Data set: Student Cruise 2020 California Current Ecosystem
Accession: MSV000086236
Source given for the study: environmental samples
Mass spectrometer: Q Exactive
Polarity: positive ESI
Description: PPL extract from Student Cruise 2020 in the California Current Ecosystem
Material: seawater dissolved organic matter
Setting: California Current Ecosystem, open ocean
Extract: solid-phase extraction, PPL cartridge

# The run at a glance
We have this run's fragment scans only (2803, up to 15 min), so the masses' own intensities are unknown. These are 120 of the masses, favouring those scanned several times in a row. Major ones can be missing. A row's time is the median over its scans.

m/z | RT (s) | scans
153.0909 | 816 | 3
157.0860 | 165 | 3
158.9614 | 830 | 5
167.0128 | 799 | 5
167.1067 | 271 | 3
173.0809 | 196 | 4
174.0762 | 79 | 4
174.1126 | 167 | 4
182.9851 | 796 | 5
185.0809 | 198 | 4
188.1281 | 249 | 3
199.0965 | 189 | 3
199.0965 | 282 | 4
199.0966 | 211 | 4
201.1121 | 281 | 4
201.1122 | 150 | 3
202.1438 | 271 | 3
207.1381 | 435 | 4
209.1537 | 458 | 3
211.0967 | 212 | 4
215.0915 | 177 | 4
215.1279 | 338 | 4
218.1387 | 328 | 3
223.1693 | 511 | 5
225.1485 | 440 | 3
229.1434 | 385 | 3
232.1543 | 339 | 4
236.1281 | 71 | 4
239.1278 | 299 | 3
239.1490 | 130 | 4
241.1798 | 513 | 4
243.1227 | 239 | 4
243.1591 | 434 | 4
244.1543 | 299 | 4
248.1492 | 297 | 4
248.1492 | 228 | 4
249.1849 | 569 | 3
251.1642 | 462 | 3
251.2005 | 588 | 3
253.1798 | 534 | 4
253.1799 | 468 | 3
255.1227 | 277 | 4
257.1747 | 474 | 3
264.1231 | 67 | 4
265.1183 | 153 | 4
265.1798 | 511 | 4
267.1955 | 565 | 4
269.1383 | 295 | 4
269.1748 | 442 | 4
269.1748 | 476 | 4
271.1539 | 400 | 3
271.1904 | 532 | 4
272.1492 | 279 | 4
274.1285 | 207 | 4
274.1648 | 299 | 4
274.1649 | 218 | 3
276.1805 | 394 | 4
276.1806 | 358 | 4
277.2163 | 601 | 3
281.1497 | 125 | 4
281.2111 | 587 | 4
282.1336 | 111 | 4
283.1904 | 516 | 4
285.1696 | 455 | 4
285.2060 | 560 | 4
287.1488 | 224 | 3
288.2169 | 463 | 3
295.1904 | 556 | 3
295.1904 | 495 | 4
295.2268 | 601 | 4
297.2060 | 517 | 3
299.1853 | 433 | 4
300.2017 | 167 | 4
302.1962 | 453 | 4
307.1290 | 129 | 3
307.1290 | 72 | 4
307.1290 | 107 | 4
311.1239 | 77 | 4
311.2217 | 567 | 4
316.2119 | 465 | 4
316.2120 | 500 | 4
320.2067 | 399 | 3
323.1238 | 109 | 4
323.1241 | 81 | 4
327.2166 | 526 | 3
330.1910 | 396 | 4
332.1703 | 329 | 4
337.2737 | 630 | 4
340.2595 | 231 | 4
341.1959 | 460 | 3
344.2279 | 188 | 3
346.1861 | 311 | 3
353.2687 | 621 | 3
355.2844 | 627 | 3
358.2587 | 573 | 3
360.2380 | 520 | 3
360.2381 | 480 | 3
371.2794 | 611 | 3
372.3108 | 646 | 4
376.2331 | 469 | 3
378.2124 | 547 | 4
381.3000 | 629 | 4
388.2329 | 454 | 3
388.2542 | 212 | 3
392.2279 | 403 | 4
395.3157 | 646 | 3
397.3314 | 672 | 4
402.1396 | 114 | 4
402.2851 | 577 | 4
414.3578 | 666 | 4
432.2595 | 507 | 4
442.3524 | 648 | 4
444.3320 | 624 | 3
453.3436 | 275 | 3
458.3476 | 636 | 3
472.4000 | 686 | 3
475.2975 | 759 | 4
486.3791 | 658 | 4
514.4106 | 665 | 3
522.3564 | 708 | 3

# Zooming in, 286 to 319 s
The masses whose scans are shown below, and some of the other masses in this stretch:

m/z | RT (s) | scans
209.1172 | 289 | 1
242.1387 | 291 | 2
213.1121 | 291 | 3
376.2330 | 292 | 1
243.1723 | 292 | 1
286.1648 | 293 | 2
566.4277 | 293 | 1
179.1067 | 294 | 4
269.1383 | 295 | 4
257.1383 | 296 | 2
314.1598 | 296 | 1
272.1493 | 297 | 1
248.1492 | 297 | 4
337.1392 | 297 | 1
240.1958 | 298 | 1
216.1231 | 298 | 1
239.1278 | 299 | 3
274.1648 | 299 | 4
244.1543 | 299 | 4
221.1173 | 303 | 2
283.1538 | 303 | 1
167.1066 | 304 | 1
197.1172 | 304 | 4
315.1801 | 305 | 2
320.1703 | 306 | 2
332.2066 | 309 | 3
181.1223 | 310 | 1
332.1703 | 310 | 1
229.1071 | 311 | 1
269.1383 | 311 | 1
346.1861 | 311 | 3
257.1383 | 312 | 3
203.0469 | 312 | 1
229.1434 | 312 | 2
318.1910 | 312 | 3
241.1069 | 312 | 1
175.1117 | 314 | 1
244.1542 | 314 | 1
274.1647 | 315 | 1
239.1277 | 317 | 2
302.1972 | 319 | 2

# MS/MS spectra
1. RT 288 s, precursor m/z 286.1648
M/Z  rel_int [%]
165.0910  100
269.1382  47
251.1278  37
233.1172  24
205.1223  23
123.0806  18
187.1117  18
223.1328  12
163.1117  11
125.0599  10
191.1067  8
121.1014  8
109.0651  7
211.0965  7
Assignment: Ion formula C14H24NO5+; adduct and structure open. (p = 1.00).
Fragment ions:
269.1382 C14H21O5+ (NH3 lost)
251.1278 C14H19O4+ (H2O + NH3 lost)
233.1172 C14H17O3+ (2 H2O + NH3 lost)
223.1328 C13H19O3+ (CH5NO2 lost)
211.0965 C11H15O4+ (C3H9NO lost)
205.1223 C13H17O2+
191.1067 C12H15O2+
187.1117 C13H15O+
165.0910 C10H13O2+
163.1117 C11H15O+
125.0599 C7H9O2+
109.0651 C7H9O+

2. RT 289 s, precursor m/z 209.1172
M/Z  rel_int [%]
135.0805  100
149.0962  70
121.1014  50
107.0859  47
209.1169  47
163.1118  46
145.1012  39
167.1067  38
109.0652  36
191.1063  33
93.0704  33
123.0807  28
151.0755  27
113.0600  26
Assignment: Ion formula C12H17O3+; adduct and structure open. (p = 1.00).
Fragment ions:
209.1169 C12H17O3+ (precursor)
191.1063 C12H15O2+ (H2O lost)
167.1067 C10H15O2+ (C2H2O lost)
163.1118 C11H15O+ (CH2O2 lost)
151.0755 C9H11O2+ (C3H6O lost)
149.0962 C10H13O+ (C2H4O2 lost)
145.1012 C11H13+ (CH2O2 + H2O lost)
135.0805 C9H11O+ (C3H6O2 lost)
113.0600 C6H9O2+ (C6H8O lost)
109.0652 C7H9O+
107.0859 C8H11+
93.0704 C7H9+

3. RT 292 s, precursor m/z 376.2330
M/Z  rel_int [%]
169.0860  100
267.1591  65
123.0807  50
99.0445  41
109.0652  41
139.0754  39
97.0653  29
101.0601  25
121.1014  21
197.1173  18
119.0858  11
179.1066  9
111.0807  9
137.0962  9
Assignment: Best ion formula, uncertain: C18H34NO7+. (p = 0.80).
Fragment ions:
267.1591 C15H23O4+
197.1173 C11H17O3+
179.1066 C11H15O2+
169.0860 C9H13O3+
119.0858 C9H11+
111.0807 C7H11O+
109.0652 C7H9O+
101.0601 C5H9O2+
99.0445 C5H7O2+
97.0653 C6H9O+

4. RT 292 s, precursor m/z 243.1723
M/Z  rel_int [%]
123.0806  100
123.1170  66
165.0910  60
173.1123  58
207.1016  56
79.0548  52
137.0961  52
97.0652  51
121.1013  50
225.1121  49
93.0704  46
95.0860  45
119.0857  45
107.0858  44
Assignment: Low-mass fragments fit 119.0857 C9H11+, 107.0858 C8H11+, 97.0652 C6H9O+, 95.0860 C7H11+, 93.0704 C7H9+, 79.0548 C6H7+.

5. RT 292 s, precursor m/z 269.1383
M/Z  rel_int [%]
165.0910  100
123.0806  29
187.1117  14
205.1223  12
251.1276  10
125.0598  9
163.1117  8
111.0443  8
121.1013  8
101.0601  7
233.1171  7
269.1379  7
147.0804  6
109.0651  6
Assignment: Ion formula C14H21O5+; adduct and structure open. (p = 0.99).
Fragment ions:
269.1379 C14H21O5+ (precursor)
251.1276 C14H19O4+ (H2O lost)
233.1171 C14H17O3+ (2 H2O lost)
205.1223 C13H17O2+ (CH2O2 + H2O lost)
187.1117 C13H15O+
165.0910 C10H13O2+
163.1117 C11H15O+
147.0804 C10H11O+
125.0598 C7H9O2+
111.0443 C6H7O2+
109.0651 C7H9O+
101.0601 C5H9O2+

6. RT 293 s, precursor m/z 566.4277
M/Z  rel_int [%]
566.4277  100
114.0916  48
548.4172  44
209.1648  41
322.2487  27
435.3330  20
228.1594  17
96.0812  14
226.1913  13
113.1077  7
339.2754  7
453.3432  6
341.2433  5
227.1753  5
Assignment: Tentatively O=C1CCCCCNC(=O)CCCCCNC(=O)CCCCCNC(=O)CCCCCNC(=O)CCCCCN1 (C30H55N5O5, [M+H]+). (p = 0.58).
Chance of each structure for C30H55N5O5 [M+H]+:
O=C1CCCCCNC(=O)CCCCCNC(=O)CCCCCNC(=O)CCCCCNC(=O)CCCCCN1, p=0.58
none of these, p=0.42
Fragment ions:
566.4277 C30H56N5O5+ (precursor)
548.4172 C30H54N5O4+ (H2O lost)
435.3330 C24H43N4O3+
341.2433 C16H31N5O3+•
228.1594 C12H22NO3+
227.1753 C12H23N2O2+
226.1913 C12H24N3O+
209.1648 C12H21N2O+
114.0916 C6H12NO+
113.1077 C6H13N2+
96.0812 C6H10N+

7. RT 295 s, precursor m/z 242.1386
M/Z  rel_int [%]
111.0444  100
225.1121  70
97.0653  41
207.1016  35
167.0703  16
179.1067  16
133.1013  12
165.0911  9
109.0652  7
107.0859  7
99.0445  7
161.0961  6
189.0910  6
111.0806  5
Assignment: Ion formula C12H20NO4+; adduct and structure open. (p = 1.00).
Fragment ions:
225.1121 C12H17O4+ (NH3 lost)
207.1016 C12H15O3+ (H2O + NH3 lost)
189.0910 C12H13O2+ (2 H2O + NH3 lost)
179.1067 C11H15O2+ (CH5NO2 lost)
167.0703 C9H11O3+ (C3H9NO lost)
165.0911 C10H13O2+ (C2H7NO2 lost)
161.0961 C11H13O+
111.0806 C7H11O+
111.0444 C6H7O2+
109.0652 C7H9O+
107.0859 C8H11+
99.0445 C5H7O2+
97.0653 C6H9O+

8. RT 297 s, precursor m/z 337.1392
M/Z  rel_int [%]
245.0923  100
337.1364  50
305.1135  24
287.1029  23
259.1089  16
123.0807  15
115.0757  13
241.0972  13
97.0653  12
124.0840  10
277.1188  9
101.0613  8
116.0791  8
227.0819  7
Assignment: Neutral losses: CH4O to 305.1135. Candidate ion formulas, none certain: C16H21N2O6+, score 0.54. If right, neutral C16H20N2O6, [M+H]+. Assuming C16H21N2O6+: peaks explained: 305.1135 C15H17N2O5+, 287.1029 C15H15N2O4+, 277.1188 C14H17N2O4+, 259.1089 C14H15N2O3+, 245.0923 C13H13N2O3+, 241.0972 C14H13N2O2+, 227.0819 C13H11N2O2+, 115.0757 C6H11O2+, 97.0653 C6H9O+.

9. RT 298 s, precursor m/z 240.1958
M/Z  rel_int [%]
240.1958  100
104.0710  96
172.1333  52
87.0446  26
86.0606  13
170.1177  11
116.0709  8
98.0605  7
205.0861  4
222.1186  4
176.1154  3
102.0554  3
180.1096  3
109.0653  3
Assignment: C14H26NO2+; most likely C14H25NO2 as [M+H]+. No structure assigned. (p = 0.91).
Chance of each structure for C14H25NO2 [M+H]+:
CC(C)=CCN(CC=C(C)C)CCCC(=O)O (in silico), p=0.11
none of these, p=0.89
Fragment ions:
240.1958 C14H26NO2+ (precursor)
172.1333 C9H18NO2+ (C5H8 lost)
170.1177 C9H16NO2+ (C5H10 lost)
116.0709 C5H10NO2+
104.0710 C4H10NO2+
98.0605 C5H8NO+
87.0446 C4H7O2+
86.0606 C4H8NO+

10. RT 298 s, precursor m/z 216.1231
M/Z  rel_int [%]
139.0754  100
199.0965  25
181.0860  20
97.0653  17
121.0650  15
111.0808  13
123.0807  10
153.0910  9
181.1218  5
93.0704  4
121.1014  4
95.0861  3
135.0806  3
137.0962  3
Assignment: Ion formula C10H18NO4+; adduct and structure open. (p = 1.00).
Fragment ions:
199.0965 C10H15O4+ (NH3 lost)
181.0860 C10H13O3+ (H2O + NH3 lost)
153.0910 C9H13O2+ (CH5NO2 lost)
121.0650 C8H9O+
111.0808 C7H11O+
97.0653 C6H9O+
93.0704 C7H9+

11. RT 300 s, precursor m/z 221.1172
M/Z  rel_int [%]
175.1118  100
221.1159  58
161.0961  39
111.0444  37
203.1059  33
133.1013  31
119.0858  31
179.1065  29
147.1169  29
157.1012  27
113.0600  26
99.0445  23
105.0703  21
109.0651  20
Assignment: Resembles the [M+H-H2O]+ spectrum of artemisinin (CC1CCC2C(C)C(=O)OC3OC4(C)CCC1C32OO4, m/z 265.1434); the precursor differs by -C2H4O. That gives C13H17O3+. The scaffold is a hypothesis.
Fragment ions:
221.1159 C13H17O3+ (precursor)
179.1065 C11H15O2+ (C2H2O lost)
175.1118 C12H15O+ (CH2O2 lost)
161.0961 C11H13O+ (C2H4O2 lost)
157.1012 C12H13+ (CH2O2 + H2O lost)
119.0858 C9H11+
113.0600 C6H9O2+
109.0651 C7H9O+
105.0703 C8H9+
99.0445 C5H7O2+

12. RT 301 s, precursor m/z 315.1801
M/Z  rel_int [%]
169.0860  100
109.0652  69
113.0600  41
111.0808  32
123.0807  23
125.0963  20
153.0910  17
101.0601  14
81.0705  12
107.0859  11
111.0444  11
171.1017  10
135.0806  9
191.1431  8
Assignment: Ion formula C16H27O6+; adduct and structure open. (p = 0.91).
Fragment ions:
191.1431 C13H19O+
171.1017 C9H15O3+
169.0860 C9H13O3+
153.0910 C9H13O2+
135.0806 C9H11O+
113.0600 C6H9O2+
111.0808 C7H11O+
111.0444 C6H7O2+
109.0652 C7H9O+
107.0859 C8H11+
101.0601 C5H9O2+
81.0705 C6H9+

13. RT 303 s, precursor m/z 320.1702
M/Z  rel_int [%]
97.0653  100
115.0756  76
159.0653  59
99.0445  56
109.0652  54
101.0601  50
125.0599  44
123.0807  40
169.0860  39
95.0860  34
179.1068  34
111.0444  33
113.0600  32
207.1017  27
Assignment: C14H26NO7+; most likely C14H22O7 as [M+NH4]+. No structure assigned. (p = 0.99).
Fragment ions:
207.1017 C12H15O3+
179.1068 C11H15O2+
169.0860 C9H13O3+
159.0653 C7H11O4+
125.0599 C7H9O2+
115.0756 C6H11O2+
113.0600 C6H9O2+
111.0444 C6H7O2+
109.0652 C7H9O+
101.0601 C5H9O2+
99.0445 C5H7O2+
97.0653 C6H9O+
95.0860 C7H11+

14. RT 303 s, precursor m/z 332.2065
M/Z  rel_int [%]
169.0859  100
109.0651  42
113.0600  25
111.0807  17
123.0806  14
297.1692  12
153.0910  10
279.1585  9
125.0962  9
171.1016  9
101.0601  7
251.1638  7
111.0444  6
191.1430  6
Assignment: C16H30NO6+; most likely C16H26O6 as [M+NH4]+. No structure assigned. (p = 0.97).
Fragment ions:
191.1430 C13H19O+
171.1016 C9H15O3+
169.0859 C9H13O3+
153.0910 C9H13O2+
113.0600 C6H9O2+
111.0807 C7H11O+
111.0444 C6H7O2+
109.0651 C7H9O+
101.0601 C5H9O2+

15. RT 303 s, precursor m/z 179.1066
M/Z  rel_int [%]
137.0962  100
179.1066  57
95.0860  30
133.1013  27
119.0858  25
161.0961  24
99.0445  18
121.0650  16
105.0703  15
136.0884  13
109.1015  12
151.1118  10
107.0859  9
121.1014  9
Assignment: Ion formula C11H15O2+; adduct and structure open. (p = 1.00).
Fragment ions:
179.1066 C11H15O2+ (precursor)
161.0961 C11H13O+ (H2O lost)
151.1118 C10H15O+ (CO lost)
136.0884 C9H12O+•
121.0650 C8H9O+ (C3H6O lost)
119.0858 C9H11+ (C2H4O2 lost)
109.1015 C8H13+ (C3H2O2 lost)
107.0859 C8H11+ (C3H4O2 lost)
105.0703 C8H9+ (C3H6O2 lost)
99.0445 C5H7O2+ (C6H8 lost)
95.0860 C7H11+ (C4H4O2 lost)

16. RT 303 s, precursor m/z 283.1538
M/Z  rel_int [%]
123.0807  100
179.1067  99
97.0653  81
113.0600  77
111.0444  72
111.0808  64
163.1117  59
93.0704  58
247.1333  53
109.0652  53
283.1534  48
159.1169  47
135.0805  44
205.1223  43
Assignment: Ion formula C15H23O5+; adduct and structure open. (p = 1.00).
Fragment ions:
283.1534 C15H23O5+ (precursor)
247.1333 C15H19O3+ (2 H2O lost)
205.1223 C13H17O2+ (C2H6O3 lost)
179.1067 C11H15O2+
163.1117 C11H15O+
159.1169 C12H15+
135.0805 C9H11O+
113.0600 C6H9O2+
111.0808 C7H11O+
111.0444 C6H7O2+
109.0652 C7H9O+
97.0653 C6H9O+
93.0704 C7H9+

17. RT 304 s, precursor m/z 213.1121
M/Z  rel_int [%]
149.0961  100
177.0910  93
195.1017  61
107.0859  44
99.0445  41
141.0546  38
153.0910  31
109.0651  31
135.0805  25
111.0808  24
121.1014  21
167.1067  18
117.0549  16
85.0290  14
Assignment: Ion formula C11H17O4+; adduct and structure open. (p = 1.00).
Fragment ions:
195.1017 C11H15O3+ (H2O lost)
177.0910 C11H13O2+ (2 H2O lost)
167.1067 C10H15O2+ (CH2O2 lost)
153.0910 C9H13O2+ (C2H4O2 lost)
149.0961 C10H13O+ (CH2O2 + H2O lost)
141.0546 C7H9O3+ (C4H8O lost)
135.0805 C9H11O+ (C2H6O3 lost)
117.0549 C5H9O3+ (C6H8O lost)
111.0808 C7H11O+
109.0651 C7H9O+
107.0859 C8H11+
99.0445 C5H7O2+
85.0290 C4H5O2+

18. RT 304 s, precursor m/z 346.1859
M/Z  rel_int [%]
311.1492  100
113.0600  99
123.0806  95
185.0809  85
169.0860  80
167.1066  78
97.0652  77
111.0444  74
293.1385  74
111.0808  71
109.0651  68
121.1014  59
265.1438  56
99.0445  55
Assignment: C16H28NO7+; most likely C16H24O7 as [M+NH4]+. No structure assigned. (p = 0.96).
Fragment ions:
311.1492 C16H23O6+ (H2O + NH3 lost)
293.1385 C16H21O5+ (2 H2O + NH3 lost)
265.1438 C15H21O4+
185.0809 C9H13O4+
169.0860 C9H13O3+
167.1066 C10H15O2+
113.0600 C6H9O2+
111.0808 C7H11O+
111.0444 C6H7O2+
109.0651 C7H9O+
99.0445 C5H7O2+
97.0652 C6H9O+

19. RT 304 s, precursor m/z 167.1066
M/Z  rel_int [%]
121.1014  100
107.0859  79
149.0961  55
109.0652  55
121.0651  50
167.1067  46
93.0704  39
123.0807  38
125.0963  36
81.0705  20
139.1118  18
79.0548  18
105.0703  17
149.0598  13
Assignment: Ion formula C10H15O2+; adduct and structure open. (p = 1.00).
Fragment ions:
167.1067 C10H15O2+ (precursor)
149.0961 C10H13O+ (H2O lost)
139.1118 C9H15O+ (CO lost)
121.0651 C8H9O+ (C2H6O lost)
109.0652 C7H9O+ (C3H6O lost)
107.0859 C8H11+ (C2H4O2 lost)
105.0703 C8H9+ (C2H6O2 lost)
93.0704 C7H9+ (C3H6O2 lost)
81.0705 C6H9+ (C4H6O2 lost)
79.0548 C6H7+ (C4H8O2 lost)

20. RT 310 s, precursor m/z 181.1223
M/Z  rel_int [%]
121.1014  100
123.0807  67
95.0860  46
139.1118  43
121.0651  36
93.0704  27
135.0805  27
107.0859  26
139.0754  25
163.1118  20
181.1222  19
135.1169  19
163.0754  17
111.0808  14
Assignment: Ion formula C11H17O2+; adduct and structure open. (p = 1.00).
Fragment ions:
181.1222 C11H17O2+ (precursor)
163.1118 C11H15O+ (H2O lost)
139.1118 C9H15O+ (C2H2O lost)
135.0805 C9H11O+ (C2H6O lost)
121.0651 C8H9O+ (C3H8O lost)
111.0808 C7H11O+ (C4H6O lost)
107.0859 C8H11+ (C3H6O2 lost)
95.0860 C7H11+ (C4H6O2 lost)
93.0704 C7H9+ (C4H8O2 lost)

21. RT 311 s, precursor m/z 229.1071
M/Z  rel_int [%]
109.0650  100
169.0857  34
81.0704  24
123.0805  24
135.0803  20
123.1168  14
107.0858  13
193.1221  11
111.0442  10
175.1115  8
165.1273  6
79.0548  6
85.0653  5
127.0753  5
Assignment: C11H17O5+; most likely C11H16O5 as [M+H]+. No structure assigned. (p = 0.93).
Fragment ions:
169.0857 C9H13O3+ (C2H4O2 lost)
135.0803 C9H11O+ (C2H6O4 lost)
127.0753 C7H11O2+
111.0442 C6H7O2+
109.0650 C7H9O+
107.0858 C8H11+
85.0653 C5H9O+
81.0704 C6H9+
79.0548 C6H7+

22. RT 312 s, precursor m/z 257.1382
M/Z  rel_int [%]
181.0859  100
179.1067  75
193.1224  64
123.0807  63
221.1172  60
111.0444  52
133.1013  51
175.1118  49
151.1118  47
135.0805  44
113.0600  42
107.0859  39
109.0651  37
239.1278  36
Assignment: Ion formula C13H21O5+; adduct and structure open. A better scan would help confirm this. (p = 0.96).
Fragment ions:
239.1278 C13H19O4+ (H2O lost)
221.1172 C13H17O3+ (2 H2O lost)
193.1224 C12H17O2+ (CH2O2 + H2O lost)
181.0859 C10H13O3+ (C3H8O2 lost)
179.1067 C11H15O2+ (C2H6O3 lost)
175.1118 C12H15O+
151.1118 C10H15O+
135.0805 C9H11O+
113.0600 C6H9O2+
111.0444 C6H7O2+
109.0651 C7H9O+
107.0859 C8H11+

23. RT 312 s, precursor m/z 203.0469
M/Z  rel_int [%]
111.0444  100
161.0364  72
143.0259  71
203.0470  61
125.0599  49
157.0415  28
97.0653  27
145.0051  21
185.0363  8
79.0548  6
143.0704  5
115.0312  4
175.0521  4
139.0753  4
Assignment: Neutral losses: C2H2O to 161.0364, CH2O2 to 157.0415, C2H4O2 to 143.0259. Candidate ion formulas, none certain: C8H12O4P+, score 0.86. If right, neutral C8H11O4P, [M+H]+. Assuming C8H12O4P+: assigned product ions: 185.0363 C8H10O3P+, 161.0364 C6H10O3P+, 145.0051 C5H6O3P+, 97.0653 C6H9O+, 79.0548 C6H7+.

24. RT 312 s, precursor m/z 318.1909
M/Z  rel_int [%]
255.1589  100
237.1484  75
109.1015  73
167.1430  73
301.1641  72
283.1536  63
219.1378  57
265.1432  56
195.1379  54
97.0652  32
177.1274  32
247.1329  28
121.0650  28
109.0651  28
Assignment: C15H28NO6+; most likely C15H24O6 as [M+NH4]+. No structure assigned. (p = 0.99).
Fragment ions:
265.1432 C15H21O4+ (2 H2O + NH3 lost)
255.1589 C14H23O4+ (CH5NO2 lost)
247.1329 C15H19O3+
237.1484 C14H21O3+
219.1378 C14H19O2+
195.1379 C12H19O2+
177.1274 C12H17O+
167.1430 C11H19O+
121.0650 C8H9O+
109.1015 C8H13+
109.0651 C7H9O+
97.0652 C6H9O+

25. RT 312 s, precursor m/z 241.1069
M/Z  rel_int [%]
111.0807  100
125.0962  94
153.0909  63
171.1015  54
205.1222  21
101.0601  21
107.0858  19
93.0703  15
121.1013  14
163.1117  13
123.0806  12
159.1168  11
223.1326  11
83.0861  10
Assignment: C12H17O5+; most likely C12H16O5 as [M+H]+. No structure assigned. (p = 0.72).
Fragment ions:
171.1015 C9H15O3+ (C3H2O2 lost)
163.1117 C11H15O+ (CH2O4 lost)
153.0909 C9H13O2+ (C3H4O3 lost)
111.0807 C7H11O+
107.0858 C8H11+
101.0601 C5H9O2+
93.0703 C7H9+
83.0861 C6H11+

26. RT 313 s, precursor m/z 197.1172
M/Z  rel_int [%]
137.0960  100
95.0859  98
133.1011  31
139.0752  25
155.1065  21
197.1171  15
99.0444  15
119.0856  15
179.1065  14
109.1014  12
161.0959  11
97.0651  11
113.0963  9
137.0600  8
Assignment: C11H17O3+; most likely C11H16O3 as [M+H]+. No structure assigned. (p = 0.75).
Chance of each structure for C11H16O3 [M+H]+:
Loliolide, CC1(C)CC(O)CC2(C)OC(=O)C=C12, p=0.29
none of these, p=0.71
Fragment ions:
197.1171 C11H17O3+ (precursor)
179.1065 C11H15O2+ (H2O lost)
161.0959 C11H13O+ (2 H2O lost)
155.1065 C9H15O2+ (C2H2O lost)
137.0600 C8H9O2+ (C3H8O lost)
119.0856 C9H11+ (C2H6O3 lost)
113.0963 C7H13O+ (C4H4O2 lost)
109.1014 C8H13+ (C3H4O3 lost)
99.0444 C5H7O2+ (C6H10O lost)
97.0651 C6H9O+
95.0859 C7H11+

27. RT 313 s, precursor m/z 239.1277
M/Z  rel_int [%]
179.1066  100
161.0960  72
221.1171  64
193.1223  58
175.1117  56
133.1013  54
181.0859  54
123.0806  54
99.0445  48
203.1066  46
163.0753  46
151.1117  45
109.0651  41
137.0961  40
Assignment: C13H19O4+; most likely C13H18O4 as [M+H]+. No structure assigned. (p = 0.83).
Fragment ions:
221.1171 C13H17O3+ (H2O lost)
203.1066 C13H15O2+ (2 H2O lost)
193.1223 C12H17O2+ (CH2O2 lost)
181.0859 C10H13O3+ (C3H6O lost)
179.1066 C11H15O2+ (C2H4O2 lost)
175.1117 C12H15O+ (CH2O2 + H2O lost)
163.0753 C10H11O2+ (C3H8O2 lost)
161.0960 C11H13O+ (C2H6O3 lost)
151.1117 C10H15O+ (C3H4O3 lost)
109.0651 C7H9O+
99.0445 C5H7O2+

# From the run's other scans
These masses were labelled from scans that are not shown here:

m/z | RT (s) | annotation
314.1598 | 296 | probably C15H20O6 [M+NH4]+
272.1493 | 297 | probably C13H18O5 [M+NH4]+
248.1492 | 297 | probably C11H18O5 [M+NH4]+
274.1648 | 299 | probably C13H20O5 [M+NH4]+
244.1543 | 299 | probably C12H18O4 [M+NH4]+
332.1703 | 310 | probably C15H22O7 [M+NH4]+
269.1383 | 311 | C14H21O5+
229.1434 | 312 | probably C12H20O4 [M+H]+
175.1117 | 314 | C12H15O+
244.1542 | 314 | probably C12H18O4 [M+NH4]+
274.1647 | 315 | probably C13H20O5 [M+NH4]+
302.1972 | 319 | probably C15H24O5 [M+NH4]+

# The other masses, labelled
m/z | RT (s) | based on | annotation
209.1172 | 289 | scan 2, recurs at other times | C12H17O3+ (perhaps background, or a peak's tail)
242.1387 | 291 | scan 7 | C12H20NO4+
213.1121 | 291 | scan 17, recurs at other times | C11H17O4+ (perhaps background, or a peak's tail)
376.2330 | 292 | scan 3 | tentatively C18H34NO7+
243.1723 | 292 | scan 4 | unknown
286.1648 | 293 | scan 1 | C14H24NO5+
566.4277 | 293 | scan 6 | tentatively O=C1CCCCCNC(=O)CCCCCNC(=O)CCCCCNC(=O)CCCCCNC(=O)CCCCCN1, C30H55N5O5 [M+H]+, usually a lab contaminant
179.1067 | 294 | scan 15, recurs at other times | C11H15O2+ (perhaps background, or a peak's tail)
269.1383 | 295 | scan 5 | C14H21O5+
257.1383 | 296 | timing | probably [M+H]+ of the molecule that gives 274.1648 (C13H20O5)
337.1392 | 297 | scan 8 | unknown
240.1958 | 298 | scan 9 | probably C14H25NO2 [M+H]+
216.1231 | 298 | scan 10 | C10H18NO4+
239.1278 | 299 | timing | probably [M+H-H2O]+ of the molecule that gives 274.1648 (C13H20O5)
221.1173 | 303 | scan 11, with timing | probably [M+H-2H2O]+ of the molecule that gives 274.1648 (C13H20O5)
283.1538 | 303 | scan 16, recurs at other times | C15H23O5+ (perhaps background, or a peak's tail)
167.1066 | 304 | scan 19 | C10H15O2+
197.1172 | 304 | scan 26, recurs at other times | probably C11H16O3 [M+H]+ (perhaps background, or a peak's tail)
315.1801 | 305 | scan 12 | C16H27O6+
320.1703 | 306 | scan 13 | probably C14H22O7 [M+NH4]+
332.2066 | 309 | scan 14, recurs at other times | probably C16H26O6 [M+NH4]+ (perhaps background, or a peak's tail)
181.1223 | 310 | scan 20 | C11H17O2+
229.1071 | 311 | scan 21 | probably C11H16O5 [M+H]+
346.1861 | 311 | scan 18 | probably C16H24O7 [M+NH4]+
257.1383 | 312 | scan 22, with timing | probably [M+H]+ of the molecule that gives 274.1647 (C13H20O5)
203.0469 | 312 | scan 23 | unknown
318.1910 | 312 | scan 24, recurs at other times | probably C15H24O6 [M+NH4]+ (perhaps background, or a peak's tail)
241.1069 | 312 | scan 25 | probably C12H16O5 [M+H]+
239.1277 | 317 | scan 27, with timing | probably [M+H-H2O]+ of the molecule that gives 274.1647 (C13H20O5)

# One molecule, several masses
- At 299 s, 4 masses probably come from one molecule, C13H20O5: 274.1648 [M+NH4]+, 257.1383 [M+H]+, 239.1278 [M+H-H2O]+ and 221.1173 [M+H-2H2O]+.
- At 315 s, 3 masses probably come from one molecule, C13H20O5: 274.1647 [M+NH4]+, 257.1383 [M+H]+ and 239.1277 [M+H-H2O]+.